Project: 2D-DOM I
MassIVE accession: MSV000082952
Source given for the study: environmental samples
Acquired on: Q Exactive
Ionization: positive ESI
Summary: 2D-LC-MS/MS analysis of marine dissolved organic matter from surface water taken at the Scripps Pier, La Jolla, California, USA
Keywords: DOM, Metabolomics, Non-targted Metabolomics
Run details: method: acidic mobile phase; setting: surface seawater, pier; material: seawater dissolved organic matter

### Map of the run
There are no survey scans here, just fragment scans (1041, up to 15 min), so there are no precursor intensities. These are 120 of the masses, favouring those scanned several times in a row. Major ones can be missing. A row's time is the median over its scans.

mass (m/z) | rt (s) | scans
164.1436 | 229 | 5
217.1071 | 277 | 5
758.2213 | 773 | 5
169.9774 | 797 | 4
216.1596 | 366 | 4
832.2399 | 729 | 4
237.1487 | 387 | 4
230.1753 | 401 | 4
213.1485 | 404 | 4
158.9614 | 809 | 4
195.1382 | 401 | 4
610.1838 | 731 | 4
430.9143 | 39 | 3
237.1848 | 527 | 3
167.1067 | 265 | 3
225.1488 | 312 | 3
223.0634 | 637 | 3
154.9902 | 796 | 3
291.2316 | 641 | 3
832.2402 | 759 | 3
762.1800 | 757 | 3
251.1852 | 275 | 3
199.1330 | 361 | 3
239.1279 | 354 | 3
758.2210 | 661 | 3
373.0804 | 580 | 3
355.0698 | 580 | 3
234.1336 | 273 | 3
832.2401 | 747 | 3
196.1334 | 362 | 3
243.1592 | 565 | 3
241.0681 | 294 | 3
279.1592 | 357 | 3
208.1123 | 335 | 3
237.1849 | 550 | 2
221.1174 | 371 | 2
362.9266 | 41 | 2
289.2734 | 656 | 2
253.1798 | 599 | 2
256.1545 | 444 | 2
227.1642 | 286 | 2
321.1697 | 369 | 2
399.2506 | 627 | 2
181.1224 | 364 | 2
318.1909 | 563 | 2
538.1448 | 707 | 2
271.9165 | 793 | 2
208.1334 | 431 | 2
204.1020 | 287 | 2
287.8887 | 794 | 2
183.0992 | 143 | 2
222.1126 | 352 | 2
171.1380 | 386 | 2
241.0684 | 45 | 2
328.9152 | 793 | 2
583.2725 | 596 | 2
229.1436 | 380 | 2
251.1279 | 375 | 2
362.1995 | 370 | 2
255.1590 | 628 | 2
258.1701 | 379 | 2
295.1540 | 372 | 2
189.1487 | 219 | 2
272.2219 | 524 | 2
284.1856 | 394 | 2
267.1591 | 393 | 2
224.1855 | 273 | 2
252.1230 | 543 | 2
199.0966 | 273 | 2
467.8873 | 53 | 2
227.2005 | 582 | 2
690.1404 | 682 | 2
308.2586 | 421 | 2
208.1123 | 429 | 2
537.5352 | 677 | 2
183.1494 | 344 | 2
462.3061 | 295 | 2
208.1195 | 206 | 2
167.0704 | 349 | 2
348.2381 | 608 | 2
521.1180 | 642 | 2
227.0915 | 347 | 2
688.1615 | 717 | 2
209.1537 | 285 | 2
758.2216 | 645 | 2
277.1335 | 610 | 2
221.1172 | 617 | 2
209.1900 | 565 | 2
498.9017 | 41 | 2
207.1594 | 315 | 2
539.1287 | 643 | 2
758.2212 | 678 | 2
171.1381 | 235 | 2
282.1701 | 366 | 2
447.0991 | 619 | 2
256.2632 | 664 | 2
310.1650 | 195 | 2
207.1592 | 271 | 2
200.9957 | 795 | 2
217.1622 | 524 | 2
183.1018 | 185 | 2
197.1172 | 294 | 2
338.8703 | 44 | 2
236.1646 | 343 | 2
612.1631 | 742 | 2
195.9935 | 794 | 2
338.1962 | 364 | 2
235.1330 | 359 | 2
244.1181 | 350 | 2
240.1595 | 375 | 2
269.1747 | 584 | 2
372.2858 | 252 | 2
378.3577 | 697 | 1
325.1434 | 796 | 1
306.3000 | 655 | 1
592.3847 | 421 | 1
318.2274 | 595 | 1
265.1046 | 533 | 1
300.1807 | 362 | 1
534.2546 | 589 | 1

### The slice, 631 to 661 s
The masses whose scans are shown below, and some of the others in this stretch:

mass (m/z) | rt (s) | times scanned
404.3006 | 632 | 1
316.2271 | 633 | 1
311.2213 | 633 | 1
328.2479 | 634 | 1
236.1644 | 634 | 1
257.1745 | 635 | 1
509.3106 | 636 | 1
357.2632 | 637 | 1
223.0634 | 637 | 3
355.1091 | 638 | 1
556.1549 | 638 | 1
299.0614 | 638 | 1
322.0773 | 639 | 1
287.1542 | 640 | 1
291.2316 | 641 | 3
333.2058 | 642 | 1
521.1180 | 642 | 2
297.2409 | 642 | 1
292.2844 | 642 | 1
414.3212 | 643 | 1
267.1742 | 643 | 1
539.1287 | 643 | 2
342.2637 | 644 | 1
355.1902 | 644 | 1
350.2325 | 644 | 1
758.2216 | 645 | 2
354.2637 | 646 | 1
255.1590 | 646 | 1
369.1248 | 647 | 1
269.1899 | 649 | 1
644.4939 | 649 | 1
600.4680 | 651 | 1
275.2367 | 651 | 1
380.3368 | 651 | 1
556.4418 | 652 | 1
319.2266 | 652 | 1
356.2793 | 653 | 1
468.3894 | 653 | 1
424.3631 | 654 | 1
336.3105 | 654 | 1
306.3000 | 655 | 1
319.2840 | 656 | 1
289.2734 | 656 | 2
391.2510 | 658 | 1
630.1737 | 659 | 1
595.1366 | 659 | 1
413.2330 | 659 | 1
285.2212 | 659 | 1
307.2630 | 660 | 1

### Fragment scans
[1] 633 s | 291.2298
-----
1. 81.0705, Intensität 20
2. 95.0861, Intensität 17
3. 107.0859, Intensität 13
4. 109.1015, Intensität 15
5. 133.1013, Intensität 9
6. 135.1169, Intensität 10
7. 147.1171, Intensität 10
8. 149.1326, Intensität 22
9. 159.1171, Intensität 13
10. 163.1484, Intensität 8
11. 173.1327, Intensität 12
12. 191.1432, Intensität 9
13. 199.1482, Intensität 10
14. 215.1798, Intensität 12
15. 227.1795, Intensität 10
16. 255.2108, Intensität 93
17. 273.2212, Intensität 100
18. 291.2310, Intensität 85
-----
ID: The ion is C17H32NaO2+. This ion alone may not settle the call.

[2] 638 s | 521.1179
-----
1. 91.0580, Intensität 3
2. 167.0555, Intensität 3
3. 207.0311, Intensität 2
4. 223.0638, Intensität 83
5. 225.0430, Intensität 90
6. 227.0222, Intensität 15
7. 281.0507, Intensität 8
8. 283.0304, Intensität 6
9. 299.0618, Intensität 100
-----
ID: Likely siloxane background ion. Confidence 0.95.

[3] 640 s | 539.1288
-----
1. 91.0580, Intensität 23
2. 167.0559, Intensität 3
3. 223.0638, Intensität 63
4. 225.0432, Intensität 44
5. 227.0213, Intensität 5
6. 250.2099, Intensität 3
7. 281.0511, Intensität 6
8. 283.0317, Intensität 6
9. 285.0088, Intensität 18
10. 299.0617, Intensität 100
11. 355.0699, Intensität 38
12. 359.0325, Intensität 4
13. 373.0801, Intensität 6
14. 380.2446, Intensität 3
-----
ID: Likely siloxane background ion. Confidence 0.95.

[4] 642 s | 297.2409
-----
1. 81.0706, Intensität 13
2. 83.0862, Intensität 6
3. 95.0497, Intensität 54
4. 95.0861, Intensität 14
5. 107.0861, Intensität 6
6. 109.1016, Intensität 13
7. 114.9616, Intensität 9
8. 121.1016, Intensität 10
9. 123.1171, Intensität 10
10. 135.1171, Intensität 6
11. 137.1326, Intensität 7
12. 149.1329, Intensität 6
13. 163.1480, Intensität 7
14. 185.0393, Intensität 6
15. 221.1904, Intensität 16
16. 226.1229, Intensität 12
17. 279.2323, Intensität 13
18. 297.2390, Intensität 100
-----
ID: By mass alone: 163.1480 C12H19+, 149.1329 C11H17+, 137.1326 C10H17+, 135.1171 C10H15+, 123.1171 C9H15+, 121.1016 C9H13+, 109.1016 C8H13+, 95.0861 C7H11+, 95.0497 C6H7O+, 83.0862 C6H11+, 81.0706 C6H9+. Formula: undetermined. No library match.

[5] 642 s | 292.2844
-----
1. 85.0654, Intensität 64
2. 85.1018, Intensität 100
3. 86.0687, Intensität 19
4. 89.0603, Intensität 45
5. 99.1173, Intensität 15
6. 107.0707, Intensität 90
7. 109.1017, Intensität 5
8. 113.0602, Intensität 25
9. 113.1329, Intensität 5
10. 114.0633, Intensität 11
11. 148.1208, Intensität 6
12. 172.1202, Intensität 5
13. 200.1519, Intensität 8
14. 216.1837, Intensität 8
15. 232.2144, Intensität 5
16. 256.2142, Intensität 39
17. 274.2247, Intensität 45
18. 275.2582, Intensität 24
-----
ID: Ion formula probably C16H38NO3+. Confidence 0.79.
Peak assignments: 275.2582 C16H35O3+; 113.1329 C8H17+; 109.1017 C8H13+; 107.0707 C4H11O3+; 99.1173 C7H15+; 85.1018 C6H13+; 85.0654 C5H9O+
Structure candidates for C16H34O3 [M+NH4]+, most likely first: 2-(2-dodecoxyethoxy)ethanol, CCCCCCCCCCCCOCCOCCO 0.20; 2-[2-(2,6,8-trimethylnonan-4-yloxy)ethoxy]ethanol, CC(C)CC(C)CC(CC(C)C)OCCOCCO 0.04; something else 0.76

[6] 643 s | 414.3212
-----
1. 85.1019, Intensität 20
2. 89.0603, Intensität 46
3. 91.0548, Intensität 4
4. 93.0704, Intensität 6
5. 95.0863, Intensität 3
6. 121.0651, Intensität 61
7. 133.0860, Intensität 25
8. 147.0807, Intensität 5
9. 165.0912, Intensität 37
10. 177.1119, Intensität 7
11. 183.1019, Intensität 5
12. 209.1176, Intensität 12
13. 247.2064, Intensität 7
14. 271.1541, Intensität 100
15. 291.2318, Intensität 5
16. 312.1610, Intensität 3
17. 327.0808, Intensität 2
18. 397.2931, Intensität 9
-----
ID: Likely formula C23H40O5 ([M+NH4]+, ion C23H44NO5+). Confidence 0.99.
Peak assignments: 271.1541 C14H23O5+; 209.1176 C12H17O3+; 183.1019 C10H15O3+; 165.0912 C10H13O2+; 147.0807 C10H11O+; 121.0651 C8H9O+; 93.0704 C7H9+; 85.1019 C6H13+

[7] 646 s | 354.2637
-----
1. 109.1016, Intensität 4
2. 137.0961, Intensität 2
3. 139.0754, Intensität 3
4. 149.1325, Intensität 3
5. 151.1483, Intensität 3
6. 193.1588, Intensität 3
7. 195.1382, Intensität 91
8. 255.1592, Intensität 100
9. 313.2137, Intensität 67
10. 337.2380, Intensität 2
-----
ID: Likely formula C20H32O4 ([M+NH4]+, ion C20H36NO4+). Confidence 0.87.
Peak assignments: 255.1592 C14H23O4+; 195.1382 C12H19O2+

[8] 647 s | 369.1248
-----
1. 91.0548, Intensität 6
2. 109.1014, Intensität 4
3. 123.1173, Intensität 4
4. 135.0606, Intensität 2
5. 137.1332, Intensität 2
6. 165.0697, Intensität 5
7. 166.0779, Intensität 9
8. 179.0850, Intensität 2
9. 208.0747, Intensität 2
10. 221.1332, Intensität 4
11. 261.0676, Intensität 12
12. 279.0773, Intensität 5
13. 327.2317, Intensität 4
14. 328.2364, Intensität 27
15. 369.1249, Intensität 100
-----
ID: Likely formula C21H21O4P ([M+H]+, ion C21H22O4P+). Confidence 0.98. Likely class: Organic phosphoric acids and derivatives.
Peak assignments: 369.1249 C21H22O4P+ (precursor); 261.0676 C14H14O3P+; 221.1332 C17H17+; 179.0850 C14H11+; 166.0779 C13H10+•; 165.0697 C13H9+; 123.1173 C9H15+; 109.1014 C8H13+; 91.0548 C7H7+
Structure candidates for C21H21O4P [M+H]+, most likely first: Tri-o-tolyl phosphate, Cc1ccccc1OP(=O)(Oc1ccccc1C)Oc1ccccc1C 0.20; Tris(4-methylphenyl) phosphate, Cc1ccc(OP(=O)(Oc2ccc(C)cc2)Oc2ccc(C)cc2)cc1 0.17; Tri-m-Tolyl Phosphate, Cc1cccc(OP(=O)(Oc2cccc(C)c2)Oc2cccc(C)c2)c1 0.08; something else 0.55

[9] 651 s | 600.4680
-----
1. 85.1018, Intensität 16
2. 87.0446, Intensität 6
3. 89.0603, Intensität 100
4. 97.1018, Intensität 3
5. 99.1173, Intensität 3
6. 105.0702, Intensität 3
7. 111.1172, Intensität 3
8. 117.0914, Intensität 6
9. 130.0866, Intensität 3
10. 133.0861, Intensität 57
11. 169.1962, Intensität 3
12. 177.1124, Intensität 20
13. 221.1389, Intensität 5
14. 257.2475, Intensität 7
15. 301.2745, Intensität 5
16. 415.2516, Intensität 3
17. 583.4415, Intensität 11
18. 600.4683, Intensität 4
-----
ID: Likely formula C30H62O10 ([M+NH4]+, ion C30H66NO10+). Confidence 0.96. Likely class: Organooxygen compounds.
Peak assignments: 600.4683 C30H66NO10+ (precursor); 583.4415 C30H63O10+; 301.2745 C18H37O3+; 257.2475 C16H33O2+; 221.1389 C10H21O5+; 177.1124 C8H17O4+; 133.0861 C6H13O3+; 117.0914 C6H13O2+; 89.0603 C4H9O2+; 87.0446 C4H7O2+; 85.1018 C6H13+
Structure candidates for C30H62O10 [M+NH4]+, most likely first: CCCCCCCCCCOCC(C)OCC(C)OCCOCCOCCOCCOCCOCCOCCO 0.51; Polidocanol, CCCCCCCCCCCCOCCOCCOCCOCCOCCOCCOCCOCCOCCO 0.03; something else 0.46

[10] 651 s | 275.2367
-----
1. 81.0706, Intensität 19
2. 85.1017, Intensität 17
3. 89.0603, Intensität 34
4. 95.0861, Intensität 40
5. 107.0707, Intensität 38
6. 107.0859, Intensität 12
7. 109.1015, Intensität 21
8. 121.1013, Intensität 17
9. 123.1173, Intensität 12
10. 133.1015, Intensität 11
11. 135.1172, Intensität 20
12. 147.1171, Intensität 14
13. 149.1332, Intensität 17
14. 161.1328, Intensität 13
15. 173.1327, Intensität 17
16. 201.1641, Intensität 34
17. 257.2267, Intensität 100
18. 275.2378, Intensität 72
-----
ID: The ion is C19H31O+. Confidence 1.00.
Peak assignments: 275.2378 C19H31O+ (precursor); 257.2267 C19H29+; 201.1641 C15H21+; 173.1327 C13H17+; 161.1328 C12H17+; 149.1332 C11H17+; 147.1171 C11H15+; 135.1172 C10H15+; 133.1015 C10H13+; 123.1173 C9H15+; 121.1013 C9H13+; 109.1015 C8H13+; 107.0859 C8H11+; 95.0861 C7H11+; 85.1017 C6H13+; 81.0706 C6H9+

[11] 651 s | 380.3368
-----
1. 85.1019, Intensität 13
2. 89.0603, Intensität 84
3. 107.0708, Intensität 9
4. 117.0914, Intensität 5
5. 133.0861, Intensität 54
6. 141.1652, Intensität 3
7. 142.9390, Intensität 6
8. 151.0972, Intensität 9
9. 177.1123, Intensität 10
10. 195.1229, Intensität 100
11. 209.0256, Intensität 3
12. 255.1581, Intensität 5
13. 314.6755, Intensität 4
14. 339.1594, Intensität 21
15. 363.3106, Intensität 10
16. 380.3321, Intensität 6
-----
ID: Tentatively 3,6,9,12-Tetraoxatetracosan-1-ol, CCCCCCCCCCCCOCCOCCOCCOCCO or a related isomer (C20H42O5, [M+NH4]+). Confidence 0.67. Likely class: Organooxygen compounds.
Peak assignments: 363.3106 C20H43O5+; 195.1229 C8H19O5+; 151.0972 C6H15O4+; 117.0914 C6H13O2+; 107.0708 C4H11O3+; 85.1019 C6H13+

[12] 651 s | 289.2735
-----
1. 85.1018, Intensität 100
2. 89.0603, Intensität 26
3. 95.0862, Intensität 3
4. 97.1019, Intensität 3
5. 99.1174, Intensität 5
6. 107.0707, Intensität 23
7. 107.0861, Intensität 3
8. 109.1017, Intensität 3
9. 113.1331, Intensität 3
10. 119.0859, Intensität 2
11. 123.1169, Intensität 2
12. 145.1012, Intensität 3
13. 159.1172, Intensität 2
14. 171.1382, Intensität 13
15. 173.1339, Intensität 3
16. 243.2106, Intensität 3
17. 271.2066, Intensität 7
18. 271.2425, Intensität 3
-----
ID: Likely formula C17H36O3 ([M+H]+, ion C17H37O3+). Confidence 0.95.
Peak assignments: 107.0707 C4H11O3+; 99.1174 C7H15+; 85.1018 C6H13+

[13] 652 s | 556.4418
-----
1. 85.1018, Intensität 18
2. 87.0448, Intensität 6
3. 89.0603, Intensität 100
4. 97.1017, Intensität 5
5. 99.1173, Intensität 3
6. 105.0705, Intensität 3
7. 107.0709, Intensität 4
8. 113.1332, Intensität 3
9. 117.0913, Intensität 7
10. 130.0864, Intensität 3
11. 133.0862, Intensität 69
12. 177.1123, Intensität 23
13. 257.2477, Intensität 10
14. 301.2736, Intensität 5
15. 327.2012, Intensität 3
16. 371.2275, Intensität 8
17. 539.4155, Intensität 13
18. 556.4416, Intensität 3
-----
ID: Tentatively Octaethylene glycol monododecyl ether, CCCCCCCCCCCCOCCOCCOCCOCCOCCOCCOCCOCCO or a related isomer (C28H58O9, [M+NH4]+). Confidence 0.58. Likely class: Organooxygen compounds.
Peak assignments: 556.4416 C28H62NO9+ (precursor); 539.4155 C28H59O9+; 371.2275 C16H35O9+; 301.2736 C18H37O3+; 257.2477 C16H33O2+; 177.1123 C8H17O4+; 133.0862 C6H13O3+; 117.0913 C6H13O2+; 97.1017 C7H13+; 89.0603 C4H9O2+; 87.0448 C4H7O2+; 85.1018 C6H13+

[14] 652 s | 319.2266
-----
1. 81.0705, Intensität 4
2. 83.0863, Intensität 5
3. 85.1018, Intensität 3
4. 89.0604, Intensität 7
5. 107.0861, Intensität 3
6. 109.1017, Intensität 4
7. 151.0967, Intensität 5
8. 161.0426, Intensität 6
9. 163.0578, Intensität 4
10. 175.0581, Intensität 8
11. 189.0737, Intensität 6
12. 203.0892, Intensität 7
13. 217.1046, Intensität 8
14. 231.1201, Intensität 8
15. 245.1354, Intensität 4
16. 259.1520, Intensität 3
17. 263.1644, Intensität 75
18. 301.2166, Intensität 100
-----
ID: Likely formula C20H30O3 ([M+H]+, ion C20H31O3+). Confidence 0.79.
Peak assignments: 301.2166 C20H29O2+; 263.1644 C16H23O3+; 83.0863 C6H11+

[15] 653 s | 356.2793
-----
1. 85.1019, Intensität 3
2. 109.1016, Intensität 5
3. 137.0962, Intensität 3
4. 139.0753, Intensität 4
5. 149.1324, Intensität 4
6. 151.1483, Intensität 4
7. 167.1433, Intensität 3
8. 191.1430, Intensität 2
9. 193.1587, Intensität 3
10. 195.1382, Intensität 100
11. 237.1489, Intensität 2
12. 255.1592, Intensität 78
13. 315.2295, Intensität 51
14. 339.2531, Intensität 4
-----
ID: Likely formula C20H34O4 ([M+NH4]+, ion C20H38NO4+). Confidence 0.87.
Peak assignments: 339.2531 C20H35O4+; 255.1592 C14H23O4+; 195.1382 C12H19O2+; 139.0753 C8H11O2+; 109.1016 C8H13+

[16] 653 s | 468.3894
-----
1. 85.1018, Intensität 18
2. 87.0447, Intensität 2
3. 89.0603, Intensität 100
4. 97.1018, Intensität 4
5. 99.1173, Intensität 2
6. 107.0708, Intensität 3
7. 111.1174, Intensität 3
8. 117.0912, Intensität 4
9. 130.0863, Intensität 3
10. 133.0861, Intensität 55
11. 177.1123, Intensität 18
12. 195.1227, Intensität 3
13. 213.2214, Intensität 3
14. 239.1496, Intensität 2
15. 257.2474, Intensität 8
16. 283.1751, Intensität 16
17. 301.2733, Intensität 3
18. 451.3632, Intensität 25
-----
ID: Likely formula C24H50O7 ([M+NH4]+, ion C24H54NO7+). Confidence 0.82. Likely class: Organooxygen compounds.
Peak assignments: 451.3632 C24H51O7+; 283.1751 C12H27O7+; 257.2474 C16H33O2+; 97.1018 C7H13+; 85.1018 C6H13+
Structure candidates for C24H50O7 [M+NH4]+, most likely first: Hexaethylene glycol monododecyl ether, CCCCCCCCCCCCOCCOCCOCCOCCOCCOCCO 0.38; CCCCCCCCCCC(C)OCCOCCOCCOCCOCCOCCO (in silico) 0.05; something else 0.57

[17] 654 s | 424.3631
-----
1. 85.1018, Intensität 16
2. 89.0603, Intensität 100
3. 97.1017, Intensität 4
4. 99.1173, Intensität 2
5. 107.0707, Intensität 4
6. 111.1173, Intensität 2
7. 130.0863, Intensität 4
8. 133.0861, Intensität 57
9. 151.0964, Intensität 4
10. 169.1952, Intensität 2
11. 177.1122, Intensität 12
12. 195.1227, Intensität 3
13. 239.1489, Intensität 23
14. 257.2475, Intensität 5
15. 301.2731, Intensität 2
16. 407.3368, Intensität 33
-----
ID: [M+NH4]+ of C22H46O6; probably Laureth-5, CCCCCCCCCCCCOCCOCCOCCOCCOCCO or a near isomer. Confidence 0.82. Likely class: Organooxygen compounds.
Peak assignments: 407.3368 C22H47O6+; 239.1489 C10H23O6+; 151.0964 C6H15O4+; 107.0707 C4H11O3+; 85.1018 C6H13+

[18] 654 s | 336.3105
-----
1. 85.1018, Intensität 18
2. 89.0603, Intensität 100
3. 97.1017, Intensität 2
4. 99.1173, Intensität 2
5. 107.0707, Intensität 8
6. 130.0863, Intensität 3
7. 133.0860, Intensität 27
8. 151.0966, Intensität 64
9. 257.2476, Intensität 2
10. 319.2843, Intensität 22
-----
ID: [M+NH4]+ of C18H38O4; probably Triethylene Glycol Monododecyl Ether, CCCCCCCCCCCCOCCOCCOCCO or a near isomer. Confidence 0.72. Likely class: Organooxygen compounds.
Peak assignments: 319.2843 C18H39O4+; 151.0966 C6H15O4+; 107.0707 C4H11O3+; 85.1018 C6H13+

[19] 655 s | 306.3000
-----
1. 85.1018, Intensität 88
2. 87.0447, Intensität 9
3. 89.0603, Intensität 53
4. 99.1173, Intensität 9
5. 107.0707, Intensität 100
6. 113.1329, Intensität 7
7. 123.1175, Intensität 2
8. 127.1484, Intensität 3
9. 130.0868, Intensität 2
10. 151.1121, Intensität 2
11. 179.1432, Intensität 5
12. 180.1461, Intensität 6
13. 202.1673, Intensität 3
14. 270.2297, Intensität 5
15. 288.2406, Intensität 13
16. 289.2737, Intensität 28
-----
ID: Comes out with scan 12, and the two masses fit one molecule, C17H36O3, as [M+H]+ there and [M+NH4]+ here. That would make the ion C17H40NO3+.
Peak assignments: 289.2737 C17H37O3+; 113.1329 C8H17+; 107.0707 C4H11O3+; 99.1173 C7H15+; 87.0447 C4H7O2+; 85.1018 C6H13+
Structure candidates for C17H36O3 [M+NH4]+, most likely first: 2-(2-tridecoxyethoxy)ethanol, CCCCCCCCCCCCCOCCOCCO 0.16; 2-[2-(11-methyldodecoxy)ethoxy]ethanol, CC(C)CCCCCCCCCCOCCOCCO 0.08; CCC(C)CCCCCCCCCOCCOCCO (in silico) 0.03; something else 0.73

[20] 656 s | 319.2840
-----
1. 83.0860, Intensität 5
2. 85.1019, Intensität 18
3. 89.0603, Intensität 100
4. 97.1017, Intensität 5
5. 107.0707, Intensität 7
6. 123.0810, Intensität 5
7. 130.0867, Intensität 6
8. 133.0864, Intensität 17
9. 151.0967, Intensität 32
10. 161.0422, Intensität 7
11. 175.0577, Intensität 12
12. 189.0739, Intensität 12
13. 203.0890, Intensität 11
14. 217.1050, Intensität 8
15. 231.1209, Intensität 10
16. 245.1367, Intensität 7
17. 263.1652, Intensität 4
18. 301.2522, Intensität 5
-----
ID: Comes out with scan 18, and together they fit one molecule, C18H38O4, as [M+NH4]+ there and [M+H]+ here. [M+H]+ of C18H38O4; probably Triethylene Glycol Monododecyl Ether, CCCCCCCCCCCCOCCOCCOCCO or a near isomer. Confidence 0.76. Likely class: Organooxygen compounds.
Peak assignments: 151.0967 C6H15O4+; 123.0810 C8H11O+; 107.0707 C4H11O3+; 97.1017 C7H13+; 85.1019 C6H13+; 83.0860 C6H11+

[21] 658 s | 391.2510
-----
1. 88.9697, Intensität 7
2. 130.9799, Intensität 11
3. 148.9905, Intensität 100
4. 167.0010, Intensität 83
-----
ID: Likely formula C20H38O5S ([M+H]+, ion C20H39O5S+). Confidence 0.88.
Peak assignments: 167.0010 C4H7O5S+; 148.9905 C4H5O4S+; 130.9799 C4H3O3S+; 88.9697 C2HO2S+
Structure candidates for C20H38O5S [M+H]+, most likely first: CCCCC(CC)COC(=O)CS(=O)CC(=O)OCC(CC)CCCC (in silico) 0.13; bis(2-ethylhexyl) 2-hydroxysulfanylbutanedioate, CCCCC(CC)COC(=O)CC(SO)C(=O)OCC(CC)CCCC 0.04; something else 0.83

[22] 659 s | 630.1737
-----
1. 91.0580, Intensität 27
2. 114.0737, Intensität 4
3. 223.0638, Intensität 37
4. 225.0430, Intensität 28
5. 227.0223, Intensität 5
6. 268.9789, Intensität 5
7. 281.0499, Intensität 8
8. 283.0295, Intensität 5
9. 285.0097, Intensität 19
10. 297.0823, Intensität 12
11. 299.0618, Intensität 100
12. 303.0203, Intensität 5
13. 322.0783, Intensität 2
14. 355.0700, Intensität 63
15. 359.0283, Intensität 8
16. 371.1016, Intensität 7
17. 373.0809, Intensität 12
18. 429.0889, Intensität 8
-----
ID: Likely siloxane background ion. Confidence 0.95.

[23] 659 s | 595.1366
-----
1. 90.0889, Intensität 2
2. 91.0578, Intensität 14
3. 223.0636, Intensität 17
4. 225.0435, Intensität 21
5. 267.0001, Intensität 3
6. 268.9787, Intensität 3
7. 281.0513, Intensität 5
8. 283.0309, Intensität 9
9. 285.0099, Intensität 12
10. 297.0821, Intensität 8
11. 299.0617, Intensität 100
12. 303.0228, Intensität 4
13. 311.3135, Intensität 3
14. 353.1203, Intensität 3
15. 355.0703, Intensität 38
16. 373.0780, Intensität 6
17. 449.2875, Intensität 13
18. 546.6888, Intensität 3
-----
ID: Likely siloxane background ion. Confidence 0.95.

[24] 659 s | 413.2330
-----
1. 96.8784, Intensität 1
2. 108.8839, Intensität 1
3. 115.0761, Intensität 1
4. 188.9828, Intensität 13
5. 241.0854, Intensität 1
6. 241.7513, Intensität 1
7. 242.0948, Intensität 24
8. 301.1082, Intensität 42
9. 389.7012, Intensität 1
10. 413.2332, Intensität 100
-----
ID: Elutes with scan 21, and the two masses fit one molecule, C20H38O5S, as [M+H]+ there and [M+Na]+ here. So this ion is probably C20H38NaO5S+.
Peak assignments: 413.2332 C20H38NaO5S+ (precursor); 301.1082 C12H22NaO5S+; 188.9828 C4H6NaO5S+
Structure candidates for C20H38O5S [M+Na]+, most likely first: CCCCC(CC)COC(=O)CS(=O)CC(=O)OCC(CC)CCCC (in silico) 0.11; something else 0.89

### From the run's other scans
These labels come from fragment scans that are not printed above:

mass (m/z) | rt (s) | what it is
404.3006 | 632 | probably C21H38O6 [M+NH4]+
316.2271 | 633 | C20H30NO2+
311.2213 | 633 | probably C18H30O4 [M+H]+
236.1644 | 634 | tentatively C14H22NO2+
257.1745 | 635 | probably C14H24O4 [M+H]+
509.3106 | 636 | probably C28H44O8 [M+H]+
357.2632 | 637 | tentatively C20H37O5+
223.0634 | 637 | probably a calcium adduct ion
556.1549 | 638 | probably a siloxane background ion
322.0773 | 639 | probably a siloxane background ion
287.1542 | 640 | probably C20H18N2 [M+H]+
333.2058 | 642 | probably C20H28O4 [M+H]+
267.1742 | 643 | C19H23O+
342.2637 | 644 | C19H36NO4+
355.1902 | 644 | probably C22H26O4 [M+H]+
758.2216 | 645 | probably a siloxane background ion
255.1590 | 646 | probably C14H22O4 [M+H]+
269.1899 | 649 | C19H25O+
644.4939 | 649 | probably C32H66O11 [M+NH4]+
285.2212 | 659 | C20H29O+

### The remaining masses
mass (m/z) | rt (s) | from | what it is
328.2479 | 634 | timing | probably [M+NH4]+ of the molecule that gives 311.2213 (C18H30O4)
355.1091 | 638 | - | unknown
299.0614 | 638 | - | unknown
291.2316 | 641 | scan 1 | probably C17H32NaO2+
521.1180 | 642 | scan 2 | probably a siloxane background ion
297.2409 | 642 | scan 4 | unknown
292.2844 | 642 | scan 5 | tentatively C16H38NO3+, in a PEG-type series, so probably a contaminant
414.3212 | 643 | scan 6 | probably C23H40O5 [M+NH4]+
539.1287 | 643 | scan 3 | probably a siloxane background ion
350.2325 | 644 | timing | probably [M+NH4]+ of the molecule that gives 333.2058 (C20H28O4)
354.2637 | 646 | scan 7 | probably C20H32O4 [M+NH4]+
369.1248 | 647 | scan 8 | probably C21H21O4P [M+H]+
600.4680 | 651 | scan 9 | probably C30H62O10 [M+NH4]+
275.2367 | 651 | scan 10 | C19H31O+
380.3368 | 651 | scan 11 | tentatively 3,6,9,12-Tetraoxatetracosan-1-ol or an isomer, C20H42O5 [M+NH4]+, usually a lab contaminant
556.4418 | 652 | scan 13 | tentatively Octaethylene glycol monododecyl ether or an isomer, C28H58O9 [M+NH4]+, usually a lab contaminant
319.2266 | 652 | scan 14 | probably C20H30O3 [M+H]+
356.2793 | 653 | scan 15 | probably C20H34O4 [M+NH4]+
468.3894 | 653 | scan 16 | probably C24H50O7 [M+NH4]+, in a PEG-type series, so probably a contaminant
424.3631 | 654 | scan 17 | likely Laureth-5 or an isomer, C22H46O6 [M+NH4]+, usually a lab contaminant
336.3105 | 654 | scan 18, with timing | probably [M+NH4]+ of the molecule that gives 319.2840 (likely Triethylene Glycol Monododecyl Ether or an isomer), usually a lab contaminant
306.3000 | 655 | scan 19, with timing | probably [M+NH4]+ of the molecule that gives 289.2734 (C17H36O3)
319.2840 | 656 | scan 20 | likely Triethylene Glycol Monododecyl Ether or an isomer, C18H38O4 [M+H]+, usually a lab contaminant
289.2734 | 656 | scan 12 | probably C17H36O3 [M+H]+
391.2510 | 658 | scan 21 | probably C20H38O5S [M+H]+
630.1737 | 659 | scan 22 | probably a siloxane background ion
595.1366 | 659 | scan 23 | probably a siloxane background ion
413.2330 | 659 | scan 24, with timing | probably [M+Na]+ of the molecule that gives 391.2510 (C20H38O5S)
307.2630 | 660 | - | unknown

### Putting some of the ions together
- At 633 s, 2 masses probably come from one molecule, C18H30O4: 311.2213 [M+H]+ and 328.2479 [M+NH4]+.
- At 642 s, 2 masses probably come from one molecule, C20H28O4: 333.2058 [M+H]+ and 350.2325 [M+NH4]+.
- At 656 s, 2 masses probably come from one molecule, likely Triethylene Glycol Monododecyl Ether or an isomer (C18H38O4), usually a lab contaminant: 319.2840 [M+H]+ and 336.3105 [M+NH4]+.
- At 656 s, 2 masses probably come from one molecule, C17H36O3: 289.2734 [M+H]+ and 306.3000 [M+NH4]+.
- At 658 s, 2 masses probably come from one molecule, C20H38O5S: 391.2510 [M+H]+ and 413.2330 [M+Na]+.